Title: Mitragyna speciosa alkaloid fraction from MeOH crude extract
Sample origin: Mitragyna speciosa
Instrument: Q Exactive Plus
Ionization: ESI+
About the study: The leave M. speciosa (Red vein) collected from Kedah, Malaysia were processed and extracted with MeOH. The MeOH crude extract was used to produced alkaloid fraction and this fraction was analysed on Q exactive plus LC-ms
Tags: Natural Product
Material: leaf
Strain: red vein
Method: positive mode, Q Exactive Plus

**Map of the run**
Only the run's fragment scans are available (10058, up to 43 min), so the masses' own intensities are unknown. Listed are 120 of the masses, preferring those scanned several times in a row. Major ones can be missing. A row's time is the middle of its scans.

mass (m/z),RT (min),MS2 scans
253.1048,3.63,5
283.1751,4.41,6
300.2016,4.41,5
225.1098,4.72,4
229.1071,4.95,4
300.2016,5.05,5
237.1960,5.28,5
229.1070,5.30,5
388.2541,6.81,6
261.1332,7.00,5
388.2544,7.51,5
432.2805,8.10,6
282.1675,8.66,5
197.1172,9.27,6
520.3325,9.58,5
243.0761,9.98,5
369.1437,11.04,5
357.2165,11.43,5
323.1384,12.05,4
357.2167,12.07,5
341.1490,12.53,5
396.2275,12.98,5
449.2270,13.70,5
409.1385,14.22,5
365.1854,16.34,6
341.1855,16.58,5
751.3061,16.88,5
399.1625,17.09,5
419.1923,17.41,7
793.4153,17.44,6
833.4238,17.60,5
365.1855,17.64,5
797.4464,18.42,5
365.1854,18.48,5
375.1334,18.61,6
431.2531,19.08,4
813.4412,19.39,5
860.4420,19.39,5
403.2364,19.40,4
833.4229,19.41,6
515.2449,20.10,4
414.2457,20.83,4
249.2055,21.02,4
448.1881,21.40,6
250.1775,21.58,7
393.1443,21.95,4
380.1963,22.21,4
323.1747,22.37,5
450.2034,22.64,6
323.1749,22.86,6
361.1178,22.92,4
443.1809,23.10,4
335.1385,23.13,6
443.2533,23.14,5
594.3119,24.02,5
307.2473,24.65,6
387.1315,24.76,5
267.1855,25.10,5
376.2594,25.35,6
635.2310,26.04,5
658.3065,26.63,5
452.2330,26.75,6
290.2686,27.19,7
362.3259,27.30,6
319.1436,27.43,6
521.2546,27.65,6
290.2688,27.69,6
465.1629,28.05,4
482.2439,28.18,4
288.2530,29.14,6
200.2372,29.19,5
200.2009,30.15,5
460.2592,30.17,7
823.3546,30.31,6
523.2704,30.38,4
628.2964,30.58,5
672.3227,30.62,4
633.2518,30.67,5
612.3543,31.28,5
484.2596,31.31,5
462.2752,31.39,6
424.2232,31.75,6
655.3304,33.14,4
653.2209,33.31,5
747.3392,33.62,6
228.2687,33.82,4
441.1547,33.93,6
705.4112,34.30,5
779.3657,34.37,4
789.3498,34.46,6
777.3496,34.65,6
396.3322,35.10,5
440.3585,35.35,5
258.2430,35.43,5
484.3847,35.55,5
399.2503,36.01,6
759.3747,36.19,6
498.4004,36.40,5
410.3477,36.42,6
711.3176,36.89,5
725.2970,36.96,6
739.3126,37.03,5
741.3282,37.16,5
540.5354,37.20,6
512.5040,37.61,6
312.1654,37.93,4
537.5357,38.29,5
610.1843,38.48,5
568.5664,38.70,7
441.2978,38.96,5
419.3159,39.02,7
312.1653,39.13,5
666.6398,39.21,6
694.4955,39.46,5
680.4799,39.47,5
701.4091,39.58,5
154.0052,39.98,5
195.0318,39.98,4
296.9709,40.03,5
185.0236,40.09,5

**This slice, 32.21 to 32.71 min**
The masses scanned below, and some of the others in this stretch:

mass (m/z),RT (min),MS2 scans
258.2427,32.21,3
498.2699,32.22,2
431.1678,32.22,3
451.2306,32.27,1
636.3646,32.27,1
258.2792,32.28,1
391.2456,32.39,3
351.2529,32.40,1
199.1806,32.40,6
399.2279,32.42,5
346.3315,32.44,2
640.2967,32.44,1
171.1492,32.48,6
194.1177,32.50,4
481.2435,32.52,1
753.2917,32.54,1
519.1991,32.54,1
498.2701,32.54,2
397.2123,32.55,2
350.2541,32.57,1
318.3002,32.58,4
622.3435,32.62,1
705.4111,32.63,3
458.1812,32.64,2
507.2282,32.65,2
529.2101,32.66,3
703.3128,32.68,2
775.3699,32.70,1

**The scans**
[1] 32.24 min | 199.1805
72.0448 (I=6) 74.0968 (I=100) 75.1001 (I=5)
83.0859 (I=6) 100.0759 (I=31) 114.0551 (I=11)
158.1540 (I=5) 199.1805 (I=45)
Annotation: Likely formula C11H22N2O ([M+H]+, ion C11H23N2O+). Estimated probability 0.94. Class: Organic carbonic acids and derivatives.
Annotated peaks:
  m/z 199.1805 C11H23N2O+ precursor
  m/z 158.1540 C9H20NO+ (loss of C2H3N)
  m/z 100.0759 C5H10NO+ (loss of C6H13N)
  m/z 83.0859 C6H11+
  m/z 74.0968 C4H12N+
  m/z 72.0448 C3H6NO+
Candidates for C11H22N2O [M+H]+, with the chance of each:
  20% 3-cyclohexyl-1,1-diethylurea, CCN(CC)C(=O)NC1CCCCC1
  80% something else

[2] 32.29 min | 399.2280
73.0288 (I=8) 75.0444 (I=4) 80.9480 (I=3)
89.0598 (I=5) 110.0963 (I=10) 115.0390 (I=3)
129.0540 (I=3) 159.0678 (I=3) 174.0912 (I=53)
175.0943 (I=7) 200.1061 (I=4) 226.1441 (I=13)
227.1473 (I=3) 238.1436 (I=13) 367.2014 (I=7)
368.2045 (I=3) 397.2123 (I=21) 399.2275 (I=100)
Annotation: Tentative: Mitragynine (C23H30N2O4, [M+H]+), c12cccc(OC)c1c1c([nH]2)C2CC(C(=COC)C(=O)OC)C(CC)CN2CC1, or a close isomer.
Annotated peaks:
  m/z 399.2275 C23H31N2O4+ precursor
  m/z 367.2014 C22H27N2O3+ (loss of CH4O)
  m/z 238.1436 C13H20NO3+
  m/z 226.1441 C12H20NO3+
  m/z 200.1061 C13H14NO+
  m/z 174.0912 C11H12NO+
  m/z 129.0540 C6H9O3+
  m/z 110.0963 C7H12N+

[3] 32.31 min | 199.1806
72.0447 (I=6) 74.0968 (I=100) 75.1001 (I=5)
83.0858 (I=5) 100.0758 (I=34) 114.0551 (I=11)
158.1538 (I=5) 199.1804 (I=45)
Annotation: Likely formula C11H22N2O ([M+H]+, ion C11H23N2O+). Estimated probability 0.95.
Annotated peaks:
  m/z 199.1804 C11H23N2O+ precursor
  m/z 158.1538 C9H20NO+ (loss of C2H3N)
  m/z 100.0758 C5H10NO+ (loss of C6H13N)
  m/z 83.0858 C6H11+
  m/z 74.0968 C4H12N+
  m/z 72.0447 C3H6NO+
Candidates for C11H22N2O [M+H]+, with the chance of each:
  20% 3-cyclohexyl-1,1-diethylurea, CCN(CC)C(=O)NC1CCCCC1
  80% something else

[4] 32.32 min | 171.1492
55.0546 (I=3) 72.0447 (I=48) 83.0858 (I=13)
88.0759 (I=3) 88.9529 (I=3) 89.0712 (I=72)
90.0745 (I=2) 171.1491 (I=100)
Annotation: Likely formula C9H18N2O ([M+H]+, ion C9H19N2O+). Estimated probability 0.90.
Annotated peaks:
  m/z 171.1491 C9H19N2O+ precursor
  m/z 89.0712 C3H9N2O+ (loss of C6H10)
  m/z 83.0858 C6H11+ (loss of C3H8N2O)
  m/z 72.0447 C3H6NO+ (loss of C6H13N)
  m/z 55.0546 C4H7+
Candidates for C9H18N2O [M+H]+, with the chance of each:
  14% 3-Cyclohexyl-1,1-dimethylurea, CN(C)C(=O)NC1CCCCC1
  86% something else

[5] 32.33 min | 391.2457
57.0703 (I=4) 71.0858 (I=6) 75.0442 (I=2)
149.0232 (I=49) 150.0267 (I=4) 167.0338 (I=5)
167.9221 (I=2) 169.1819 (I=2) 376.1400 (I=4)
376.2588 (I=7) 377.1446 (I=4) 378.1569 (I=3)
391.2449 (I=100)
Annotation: Ion formula probably C21H36NaO5+. This spectrum alone may not be enough to confirm it. Estimated probability 0.64.
Annotated peaks:
  m/z 391.2449 C21H36NaO5+ precursor
  m/z 167.0338 C8H7O4+
  m/z 149.0232 C8H5O3+
  m/z 75.0442 C3H7O2+
  m/z 71.0858 C5H11+
  m/z 57.0703 C4H9+
Candidates for C21H36O5 [M+Na]+, with the chance of each:
  5% 1,2r-diacetoxy-4r-hydroxy-n-heptadeca-16-yne, C#CCCCCCCCCCCCC(O)CC(COC(C)=O)OC(C)=O
  5% [(2R,4R)-2-acetyloxy-1-hydroxyheptadec-16-yn-4-yl] acetate, C#CCCCCCCCCCCCC(CC(CO)OC(C)=O)OC(C)=O
  90% something else

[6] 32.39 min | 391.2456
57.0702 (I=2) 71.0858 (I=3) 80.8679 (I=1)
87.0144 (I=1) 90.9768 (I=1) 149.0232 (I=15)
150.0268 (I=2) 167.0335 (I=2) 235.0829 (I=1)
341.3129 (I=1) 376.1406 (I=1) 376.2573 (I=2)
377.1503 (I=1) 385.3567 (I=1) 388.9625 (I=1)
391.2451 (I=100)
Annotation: Ion formula probably C21H36NaO5+. This spectrum alone may not be enough to confirm it. Estimated probability 0.70.
Annotated peaks:
  m/z 391.2451 C21H36NaO5+ precursor
  m/z 167.0335 C8H7O4+
  m/z 149.0232 C8H5O3+
  m/z 71.0858 C5H11+
  m/z 57.0702 C4H9+
Candidates for C21H36O5 [M+Na]+, with the chance of each:
  6% 1,2r-diacetoxy-4r-hydroxy-n-heptadeca-16-yne, C#CCCCCCCCCCCCC(O)CC(COC(C)=O)OC(C)=O
  6% [(2R,4R)-2-acetyloxy-1-hydroxyheptadec-16-yn-4-yl] acetate, C#CCCCCCCCCCCCC(CC(CO)OC(C)=O)OC(C)=O
  3% 1,4r-diacetoxy-2r-hydroxy-n-heptadec-16-yne, C#CCCCCCCCCCCCC(CC(O)COC(C)=O)OC(C)=O
  85% something else

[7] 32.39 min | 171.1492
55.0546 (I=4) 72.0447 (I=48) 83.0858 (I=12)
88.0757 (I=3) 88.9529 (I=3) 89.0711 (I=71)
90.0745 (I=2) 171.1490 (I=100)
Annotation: Likely formula C9H18N2O ([M+H]+, ion C9H19N2O+). Estimated probability 0.89.
Annotated peaks:
  m/z 171.1490 C9H19N2O+ precursor
  m/z 89.0711 C3H9N2O+ (loss of C6H10)
  m/z 83.0858 C6H11+ (loss of C3H8N2O)
  m/z 72.0447 C3H6NO+ (loss of C6H13N)
  m/z 55.0546 C4H7+
Candidates for C9H18N2O [M+H]+, with the chance of each:
  14% 3-Cyclohexyl-1,1-dimethylurea, CN(C)C(=O)NC1CCCCC1
  86% something else

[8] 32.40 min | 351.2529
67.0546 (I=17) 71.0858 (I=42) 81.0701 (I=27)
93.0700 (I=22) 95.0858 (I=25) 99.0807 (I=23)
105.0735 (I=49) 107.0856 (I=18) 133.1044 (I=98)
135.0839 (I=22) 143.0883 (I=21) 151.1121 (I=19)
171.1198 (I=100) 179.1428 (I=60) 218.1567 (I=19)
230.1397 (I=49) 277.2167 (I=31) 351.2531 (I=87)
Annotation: The ion is C21H35O4+.

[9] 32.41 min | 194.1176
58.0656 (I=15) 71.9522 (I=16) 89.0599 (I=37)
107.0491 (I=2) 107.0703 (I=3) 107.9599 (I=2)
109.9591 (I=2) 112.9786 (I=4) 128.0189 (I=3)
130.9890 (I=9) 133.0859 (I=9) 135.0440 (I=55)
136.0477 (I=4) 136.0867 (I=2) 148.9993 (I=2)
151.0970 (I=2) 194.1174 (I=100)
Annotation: Ion formula probably C11H16NO2+. This spectrum alone may not be enough to confirm it. Estimated probability 0.76.
Annotated peaks:
  m/z 194.1174 C11H16NO2+ precursor
  m/z 135.0440 C8H7O2+ (loss of C3H9N)
  m/z 107.0491 C7H7O+ (loss of C4H9NO)
  m/z 58.0656 C3H8N+

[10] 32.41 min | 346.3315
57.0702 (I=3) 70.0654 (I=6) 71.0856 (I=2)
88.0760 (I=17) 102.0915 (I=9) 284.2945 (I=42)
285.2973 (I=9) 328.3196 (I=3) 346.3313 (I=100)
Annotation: [M+H]+ of C20H43NO3; a weak lead is 2-[2-(2-hydroxyethoxy)ethyl-tetradecylamino]ethanol, CCCCCCCCCCCCCCN(CCO)CCOCCO or something close to it. Estimated probability 0.54.
Annotated peaks:
  m/z 346.3313 C20H44NO3+ precursor
  m/z 328.3196 C20H42NO2+ (loss of H2O)
  m/z 284.2945 C18H38NO+ (loss of C2H6O2)
  m/z 102.0915 C5H12NO+
  m/z 88.0760 C4H10NO+
  m/z 71.0856 C5H11+
  m/z 70.0654 C4H8N+
  m/z 57.0702 C4H9+

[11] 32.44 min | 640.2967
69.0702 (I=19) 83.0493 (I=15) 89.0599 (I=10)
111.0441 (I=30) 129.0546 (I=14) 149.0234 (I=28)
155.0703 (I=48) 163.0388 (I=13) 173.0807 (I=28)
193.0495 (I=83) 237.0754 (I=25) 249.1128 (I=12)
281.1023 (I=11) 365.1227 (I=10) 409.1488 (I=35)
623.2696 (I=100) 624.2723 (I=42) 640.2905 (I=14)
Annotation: Precursor loses NH3 to 623.2696. Ranked ion formulas (unconfirmed): C31H46NO13+, score 0.81. If right, neutral C31H42O13, [M+NH4]+. Under C31H46NO13+: fragments: 623.2696 C31H43O13+, 409.1488 C20H25O9+, 365.1227 C18H21O8+, 281.1023 C14H17O6+, 249.1128 C14H17O4+, 237.0754 C12H13O5+, 193.0495 C10H9O4+, 173.0807 C8H13O4+, 163.0388 C9H7O3+, 155.0703 C8H11O3+, 149.0234 C8H5O3+, 129.0546 C6H9O3+, 111.0441 C6H7O2+, 89.0599 C4H9O2+, 83.0493 C5H7O+, 69.0702 C5H9+.

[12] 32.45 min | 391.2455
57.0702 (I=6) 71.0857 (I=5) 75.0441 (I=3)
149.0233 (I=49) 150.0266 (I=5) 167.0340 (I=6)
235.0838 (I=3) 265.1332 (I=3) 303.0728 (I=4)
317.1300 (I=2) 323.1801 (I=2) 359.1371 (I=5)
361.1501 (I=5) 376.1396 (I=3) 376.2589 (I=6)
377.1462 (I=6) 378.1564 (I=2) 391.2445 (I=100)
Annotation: Ion formula probably C21H36NaO5+. This spectrum alone may not be enough to confirm it. Estimated probability 0.53.
Annotated peaks:
  m/z 391.2445 C21H36NaO5+ precursor
  m/z 167.0340 C8H7O4+
  m/z 149.0233 C8H5O3+
  m/z 75.0441 C3H7O2+
  m/z 71.0857 C5H11+
  m/z 57.0702 C4H9+

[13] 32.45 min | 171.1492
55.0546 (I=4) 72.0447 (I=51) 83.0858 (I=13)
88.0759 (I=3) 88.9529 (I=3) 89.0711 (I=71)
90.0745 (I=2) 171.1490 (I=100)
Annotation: Likely formula C9H18N2O ([M+H]+, ion C9H19N2O+). Estimated probability 0.89.
Annotated peaks:
  m/z 171.1490 C9H19N2O+ precursor
  m/z 89.0711 C3H9N2O+ (loss of C6H10)
  m/z 88.0759 C4H10NO+ (loss of C5H9N)
  m/z 83.0858 C6H11+ (loss of C3H8N2O)
  m/z 72.0447 C3H6NO+ (loss of C6H13N)
  m/z 55.0546 C4H7+
Candidates for C9H18N2O [M+H]+, with the chance of each:
  14% 3-Cyclohexyl-1,1-dimethylurea, CN(C)C(=O)NC1CCCCC1
  86% something else

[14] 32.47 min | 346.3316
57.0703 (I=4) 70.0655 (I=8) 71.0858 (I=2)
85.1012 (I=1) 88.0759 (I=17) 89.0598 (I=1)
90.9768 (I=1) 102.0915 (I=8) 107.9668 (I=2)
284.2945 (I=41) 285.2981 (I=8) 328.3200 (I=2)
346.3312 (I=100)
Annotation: [M+H]+ of C20H43NO3; a weak lead is 2-[2-(2-hydroxyethoxy)ethyl-tetradecylamino]ethanol, CCCCCCCCCCCCCCN(CCO)CCOCCO or something close to it. Estimated probability 0.54.
Annotated peaks:
  m/z 346.3312 C20H44NO3+ precursor
  m/z 328.3200 C20H42NO2+ (loss of H2O)
  m/z 284.2945 C18H38NO+ (loss of C2H6O2)
  m/z 102.0915 C5H12NO+
  m/z 88.0759 C4H10NO+
  m/z 71.0858 C5H11+
  m/z 70.0655 C4H8N+
  m/z 57.0703 C4H9+

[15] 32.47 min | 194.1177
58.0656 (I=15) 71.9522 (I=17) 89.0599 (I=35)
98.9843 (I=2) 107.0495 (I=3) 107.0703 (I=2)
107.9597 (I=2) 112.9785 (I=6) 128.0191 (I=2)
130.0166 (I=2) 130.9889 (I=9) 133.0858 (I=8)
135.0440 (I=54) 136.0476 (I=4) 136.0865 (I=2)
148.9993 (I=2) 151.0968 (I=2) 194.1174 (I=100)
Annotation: Ion formula probably C11H16NO2+. This spectrum alone may not be enough to confirm it. Estimated probability 0.82.
Annotated peaks:
  m/z 194.1174 C11H16NO2+ precursor
  m/z 135.0440 C8H7O2+ (loss of C3H9N)
  m/z 107.0495 C7H7O+ (loss of C4H9NO)
  m/z 58.0656 C3H8N+
Candidates, with the chance of each:
  18% (4-carboxyphenyl)methyl-trimethylazanium, C[N+](C)(C)Cc1ccc(C(=O)O)cc1 as [M]+
  13% (3-carboxyphenyl)methyl-trimethylazanium, C[N+](C)(C)Cc1cccc(C(=O)O)c1 as [M]+
  4% 1,3-Benzodioxolylbutanamine, CCC(N)Cc1ccc2c(c1)OCO2 as [M+H]+
  65% something else

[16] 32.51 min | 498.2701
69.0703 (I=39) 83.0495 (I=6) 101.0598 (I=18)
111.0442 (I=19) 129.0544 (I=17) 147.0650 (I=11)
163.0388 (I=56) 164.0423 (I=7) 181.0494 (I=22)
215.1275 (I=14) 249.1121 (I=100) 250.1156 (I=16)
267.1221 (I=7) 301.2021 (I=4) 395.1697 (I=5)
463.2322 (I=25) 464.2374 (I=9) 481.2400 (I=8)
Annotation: Precursor loses H2O + NH3 to 463.2322. Low-mass fragments fit 83.0495 C5H7O+, 69.0703 C5H9+.

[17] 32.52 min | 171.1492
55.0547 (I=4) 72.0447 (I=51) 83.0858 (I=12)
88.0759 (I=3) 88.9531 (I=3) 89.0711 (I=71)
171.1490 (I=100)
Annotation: Likely formula C9H18N2O ([M+H]+, ion C9H19N2O+). Estimated probability 0.90.
Annotated peaks:
  m/z 171.1490 C9H19N2O+ precursor
  m/z 89.0711 C3H9N2O+ (loss of C6H10)
  m/z 88.0759 C4H10NO+ (loss of C5H9N)
  m/z 83.0858 C6H11+ (loss of C3H8N2O)
  m/z 72.0447 C3H6NO+ (loss of C6H13N)
  m/z 55.0547 C4H7+
Candidates for C9H18N2O [M+H]+, with the chance of each:
  14% 3-Cyclohexyl-1,1-dimethylurea, CN(C)C(=O)NC1CCCCC1
  86% something else

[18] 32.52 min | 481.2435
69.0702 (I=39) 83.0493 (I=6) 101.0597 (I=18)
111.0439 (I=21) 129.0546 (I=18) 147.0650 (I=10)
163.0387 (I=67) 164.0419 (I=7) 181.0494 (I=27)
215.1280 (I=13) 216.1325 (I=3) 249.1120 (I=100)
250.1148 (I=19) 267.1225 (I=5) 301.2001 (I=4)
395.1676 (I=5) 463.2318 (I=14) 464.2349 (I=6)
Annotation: Precursor loses H2O to 463.2318. Low-mass fragments fit 83.0493 C5H7O+, 69.0702 C5H9+.

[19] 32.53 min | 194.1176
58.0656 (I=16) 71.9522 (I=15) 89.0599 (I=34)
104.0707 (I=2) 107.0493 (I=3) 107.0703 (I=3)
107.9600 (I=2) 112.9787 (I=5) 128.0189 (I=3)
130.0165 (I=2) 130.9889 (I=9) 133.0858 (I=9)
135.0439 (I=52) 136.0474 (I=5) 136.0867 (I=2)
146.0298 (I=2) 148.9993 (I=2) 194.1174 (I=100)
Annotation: Ion formula probably C11H16NO2+. This spectrum alone may not be enough to confirm it. Estimated probability 0.76.
Annotated peaks:
  m/z 194.1174 C11H16NO2+ precursor
  m/z 135.0439 C8H7O2+ (loss of C3H9N)
  m/z 107.0493 C7H7O+ (loss of C4H9NO)
  m/z 58.0656 C3H8N+

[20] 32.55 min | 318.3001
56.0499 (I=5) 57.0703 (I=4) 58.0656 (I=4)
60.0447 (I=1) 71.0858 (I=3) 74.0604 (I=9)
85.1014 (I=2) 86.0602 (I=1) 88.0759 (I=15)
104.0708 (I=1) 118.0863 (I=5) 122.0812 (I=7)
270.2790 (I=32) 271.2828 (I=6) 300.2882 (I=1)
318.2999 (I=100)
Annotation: The ion is C18H40NO3+. Estimated probability 0.98.
Annotated peaks:
  m/z 318.2999 C18H40NO3+ precursor
  m/z 300.2882 C18H38NO2+ (loss of H2O)
  m/z 270.2790 C17H36NO+ (loss of CH4O2)
  m/z 122.0812 C4H12NO3+
  m/z 118.0863 C5H12NO2+
  m/z 88.0759 C4H10NO+
  m/z 86.0602 C4H8NO+
  m/z 85.1014 C6H13+
  m/z 74.0604 C3H8NO+
  m/z 71.0858 C5H11+
  m/z 58.0656 C3H8N+
  m/z 57.0703 C4H9+
  m/z 56.0499 C3H6N+

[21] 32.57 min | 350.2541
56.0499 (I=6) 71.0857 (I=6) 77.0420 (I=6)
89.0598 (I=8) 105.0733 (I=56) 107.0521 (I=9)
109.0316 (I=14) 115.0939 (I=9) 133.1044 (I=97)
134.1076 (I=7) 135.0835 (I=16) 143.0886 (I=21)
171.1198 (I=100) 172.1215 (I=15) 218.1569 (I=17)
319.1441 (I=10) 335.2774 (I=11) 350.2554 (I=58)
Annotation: Low-mass fragments fit 89.0598 C4H9O2+, 71.0857 C5H11+, 56.0499 C3H6N+.

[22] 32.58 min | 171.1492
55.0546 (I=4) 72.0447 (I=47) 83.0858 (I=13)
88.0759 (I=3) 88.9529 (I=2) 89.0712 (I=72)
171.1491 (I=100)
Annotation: Likely formula C9H18N2O ([M+H]+, ion C9H19N2O+). Estimated probability 0.90.
Annotated peaks:
  m/z 171.1491 C9H19N2O+ precursor
  m/z 89.0712 C3H9N2O+ (loss of C6H10)
  m/z 88.0759 C4H10NO+ (loss of C5H9N)
  m/z 83.0858 C6H11+ (loss of C3H8N2O)
  m/z 72.0447 C3H6NO+ (loss of C6H13N)
  m/z 55.0546 C4H7+
Candidates for C9H18N2O [M+H]+, with the chance of each:
  14% 3-Cyclohexyl-1,1-dimethylurea, CN(C)C(=O)NC1CCCCC1
  86% something else

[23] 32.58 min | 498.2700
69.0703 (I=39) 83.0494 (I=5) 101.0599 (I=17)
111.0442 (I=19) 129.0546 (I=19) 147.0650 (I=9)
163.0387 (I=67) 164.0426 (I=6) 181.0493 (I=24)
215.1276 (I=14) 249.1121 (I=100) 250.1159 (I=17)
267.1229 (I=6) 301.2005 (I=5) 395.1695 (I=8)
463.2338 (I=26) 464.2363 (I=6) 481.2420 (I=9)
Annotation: Precursor loses H2O + NH3 to 463.2338. Low-mass fragments fit 101.0599 C5H9O2+, 83.0494 C5H7O+, 69.0703 C5H9+.

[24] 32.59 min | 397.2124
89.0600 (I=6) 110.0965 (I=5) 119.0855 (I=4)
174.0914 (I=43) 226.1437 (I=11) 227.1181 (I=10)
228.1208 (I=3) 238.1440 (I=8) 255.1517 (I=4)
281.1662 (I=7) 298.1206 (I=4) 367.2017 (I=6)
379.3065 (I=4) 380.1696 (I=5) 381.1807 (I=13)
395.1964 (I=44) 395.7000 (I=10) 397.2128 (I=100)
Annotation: Likely formula C23H28N2O4 ([M+H]+, ion C23H29N2O4+). Estimated probability 0.96.
Annotated peaks:
  m/z 397.2128 C23H29N2O4+ precursor
  m/z 381.1807 C22H25N2O4+ (loss of CH4)
  m/z 367.2017 C22H27N2O3+ (loss of CH2O)
  m/z 281.1662 C18H21N2O+
  m/z 238.1440 C13H20NO3+
  m/z 227.1181 C14H15N2O+
  m/z 226.1437 C12H20NO3+
  m/z 174.0914 C11H12NO+
  m/z 119.0855 C9H11+
  m/z 110.0965 C7H12N+
Candidates, with the chance of each:
  8% Paynantheine, C=CC1CN2CCc3c([nH]c4cccc(OC)c34)C2CC1C(=COC)C(=O)OC as [M+H]+
  8% 7-Hydroxymitragynine, CCC1CN2CCC3(O)C(=Nc4cccc(OC)c43)C2CC1C(=COC)C(=O)OC as [M+H-H2O]+
  84% something else

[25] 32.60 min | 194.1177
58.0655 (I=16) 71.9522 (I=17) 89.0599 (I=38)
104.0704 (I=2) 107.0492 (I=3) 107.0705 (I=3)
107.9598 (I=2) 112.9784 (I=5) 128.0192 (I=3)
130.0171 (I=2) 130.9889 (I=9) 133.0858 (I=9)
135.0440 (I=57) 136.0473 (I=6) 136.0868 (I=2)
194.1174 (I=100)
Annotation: Ion formula probably C11H16NO2+. This spectrum alone may not be enough to confirm it. Estimated probability 0.76.
Annotated peaks:
  m/z 194.1174 C11H16NO2+ precursor
  m/z 135.0440 C8H7O2+ (loss of C3H9N)
  m/z 107.0492 C7H7O+ (loss of C4H9NO)
  m/z 58.0655 C3H8N+

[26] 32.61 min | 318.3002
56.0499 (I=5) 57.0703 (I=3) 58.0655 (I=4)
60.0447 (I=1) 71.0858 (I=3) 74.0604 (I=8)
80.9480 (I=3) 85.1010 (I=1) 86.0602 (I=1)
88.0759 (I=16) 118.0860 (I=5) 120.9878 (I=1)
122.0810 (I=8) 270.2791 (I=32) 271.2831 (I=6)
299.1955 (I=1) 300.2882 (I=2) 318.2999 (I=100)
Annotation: [M+H]+ of C18H39NO3; a weak lead is N,N-bis(2-hydroxyethyl)tetradecan-1-amine oxide, CCCCCCCCCCCCCC[N+]([O-])(CCO)CCO or something close to it. Estimated probability 0.70.
Annotated peaks:
  m/z 318.2999 C18H40NO3+ precursor
  m/z 300.2882 C18H38NO2+ (loss of H2O)
  m/z 270.2791 C17H36NO+ (loss of CH4O2)
  m/z 122.0810 C4H12NO3+
  m/z 118.0860 C5H12NO2+
  m/z 88.0759 C4H10NO+
  m/z 74.0604 C3H8NO+
  m/z 71.0858 C5H11+
  m/z 58.0655 C3H8N+
  m/z 57.0703 C4H9+
  m/z 56.0499 C3H6N+

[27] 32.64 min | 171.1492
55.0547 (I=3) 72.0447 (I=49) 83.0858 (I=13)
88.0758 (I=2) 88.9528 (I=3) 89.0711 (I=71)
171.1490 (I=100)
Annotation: Likely formula C9H18N2O ([M+H]+, ion C9H19N2O+). Estimated probability 0.90.
Annotated peaks:
  m/z 171.1490 C9H19N2O+ precursor
  m/z 89.0711 C3H9N2O+ (loss of C6H10)
  m/z 83.0858 C6H11+ (loss of C3H8N2O)
  m/z 72.0447 C3H6NO+ (loss of C6H13N)
  m/z 55.0547 C4H7+
Candidates for C9H18N2O [M+H]+, with the chance of each:
  14% 3-Cyclohexyl-1,1-dimethylurea, CN(C)C(=O)NC1CCCCC1
  86% something else

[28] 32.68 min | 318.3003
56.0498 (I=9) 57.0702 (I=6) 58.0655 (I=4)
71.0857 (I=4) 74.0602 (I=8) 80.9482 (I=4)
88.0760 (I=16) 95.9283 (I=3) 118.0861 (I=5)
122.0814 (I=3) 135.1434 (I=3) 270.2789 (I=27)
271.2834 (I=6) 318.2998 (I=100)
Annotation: [M+H]+ of C18H39NO3; a weak lead is N,N-bis(2-hydroxyethyl)tetradecan-1-amine oxide, CCCCCCCCCCCCCC[N+]([O-])(CCO)CCO or something close to it. Estimated probability 0.69.
Annotated peaks:
  m/z 318.2998 C18H40NO3+ precursor
  m/z 270.2789 C17H36NO+ (loss of CH4O2)
  m/z 122.0814 C4H12NO3+
  m/z 118.0861 C5H12NO2+
  m/z 88.0760 C4H10NO+
  m/z 74.0602 C3H8NO+
  m/z 71.0857 C5H11+
  m/z 58.0655 C3H8N+
  m/z 57.0702 C4H9+
  m/z 56.0498 C3H6N+

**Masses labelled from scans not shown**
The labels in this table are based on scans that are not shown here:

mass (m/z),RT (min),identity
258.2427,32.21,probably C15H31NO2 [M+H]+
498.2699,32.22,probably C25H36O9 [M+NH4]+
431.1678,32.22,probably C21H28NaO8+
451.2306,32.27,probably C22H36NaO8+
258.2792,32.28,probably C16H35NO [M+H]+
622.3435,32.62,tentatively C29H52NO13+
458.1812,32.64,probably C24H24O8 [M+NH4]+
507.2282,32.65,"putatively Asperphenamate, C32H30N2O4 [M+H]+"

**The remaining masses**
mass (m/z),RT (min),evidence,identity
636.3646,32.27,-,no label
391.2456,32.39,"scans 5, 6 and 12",tentatively C21H36NaO5+
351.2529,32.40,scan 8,probably C21H35O4+
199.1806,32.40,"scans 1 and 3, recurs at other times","probably C11H22N2O [M+H]+ (perhaps background, or a peak's tail)"
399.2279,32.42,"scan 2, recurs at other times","tentatively Mitragynine or an isomer, C23H30N2O4 [M+H]+ (perhaps background, or a peak's tail)"
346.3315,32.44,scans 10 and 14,"tentatively 2-[2-(2-hydroxyethoxy)ethyl-tetradecylamino]ethanol or an isomer, C20H43NO3 [M+H]+, usually a lab contaminant"
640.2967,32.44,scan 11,no label
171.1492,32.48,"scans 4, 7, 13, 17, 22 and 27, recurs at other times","probably C9H18N2O [M+H]+ (perhaps background, or a peak's tail)"
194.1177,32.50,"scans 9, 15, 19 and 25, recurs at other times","tentatively C11H16NO2+ (perhaps background, or a peak's tail)"
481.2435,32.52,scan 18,no label
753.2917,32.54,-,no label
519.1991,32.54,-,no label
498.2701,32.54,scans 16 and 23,no label
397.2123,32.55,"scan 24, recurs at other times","probably C23H28N2O4 [M+H]+ (perhaps background, or a peak's tail)"
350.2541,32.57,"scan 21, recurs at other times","no label (perhaps background, or a peak's tail)"
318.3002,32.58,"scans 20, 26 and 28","tentatively N,N-bis(2-hydroxyethyl)tetradecan-1-amine oxide or an isomer, C18H39NO3 [M+H]+, usually a lab contaminant"
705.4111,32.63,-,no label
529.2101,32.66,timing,probably [M+Na]+ of the molecule that gives 507.2282 (putatively Asperphenamate)
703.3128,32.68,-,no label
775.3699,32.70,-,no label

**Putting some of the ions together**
- At 32.65 min, 2 masses probably come from one molecule, putatively Asperphenamate (C32H30N2O4): 507.2282 [M+H]+ and 529.2101 [M+Na]+.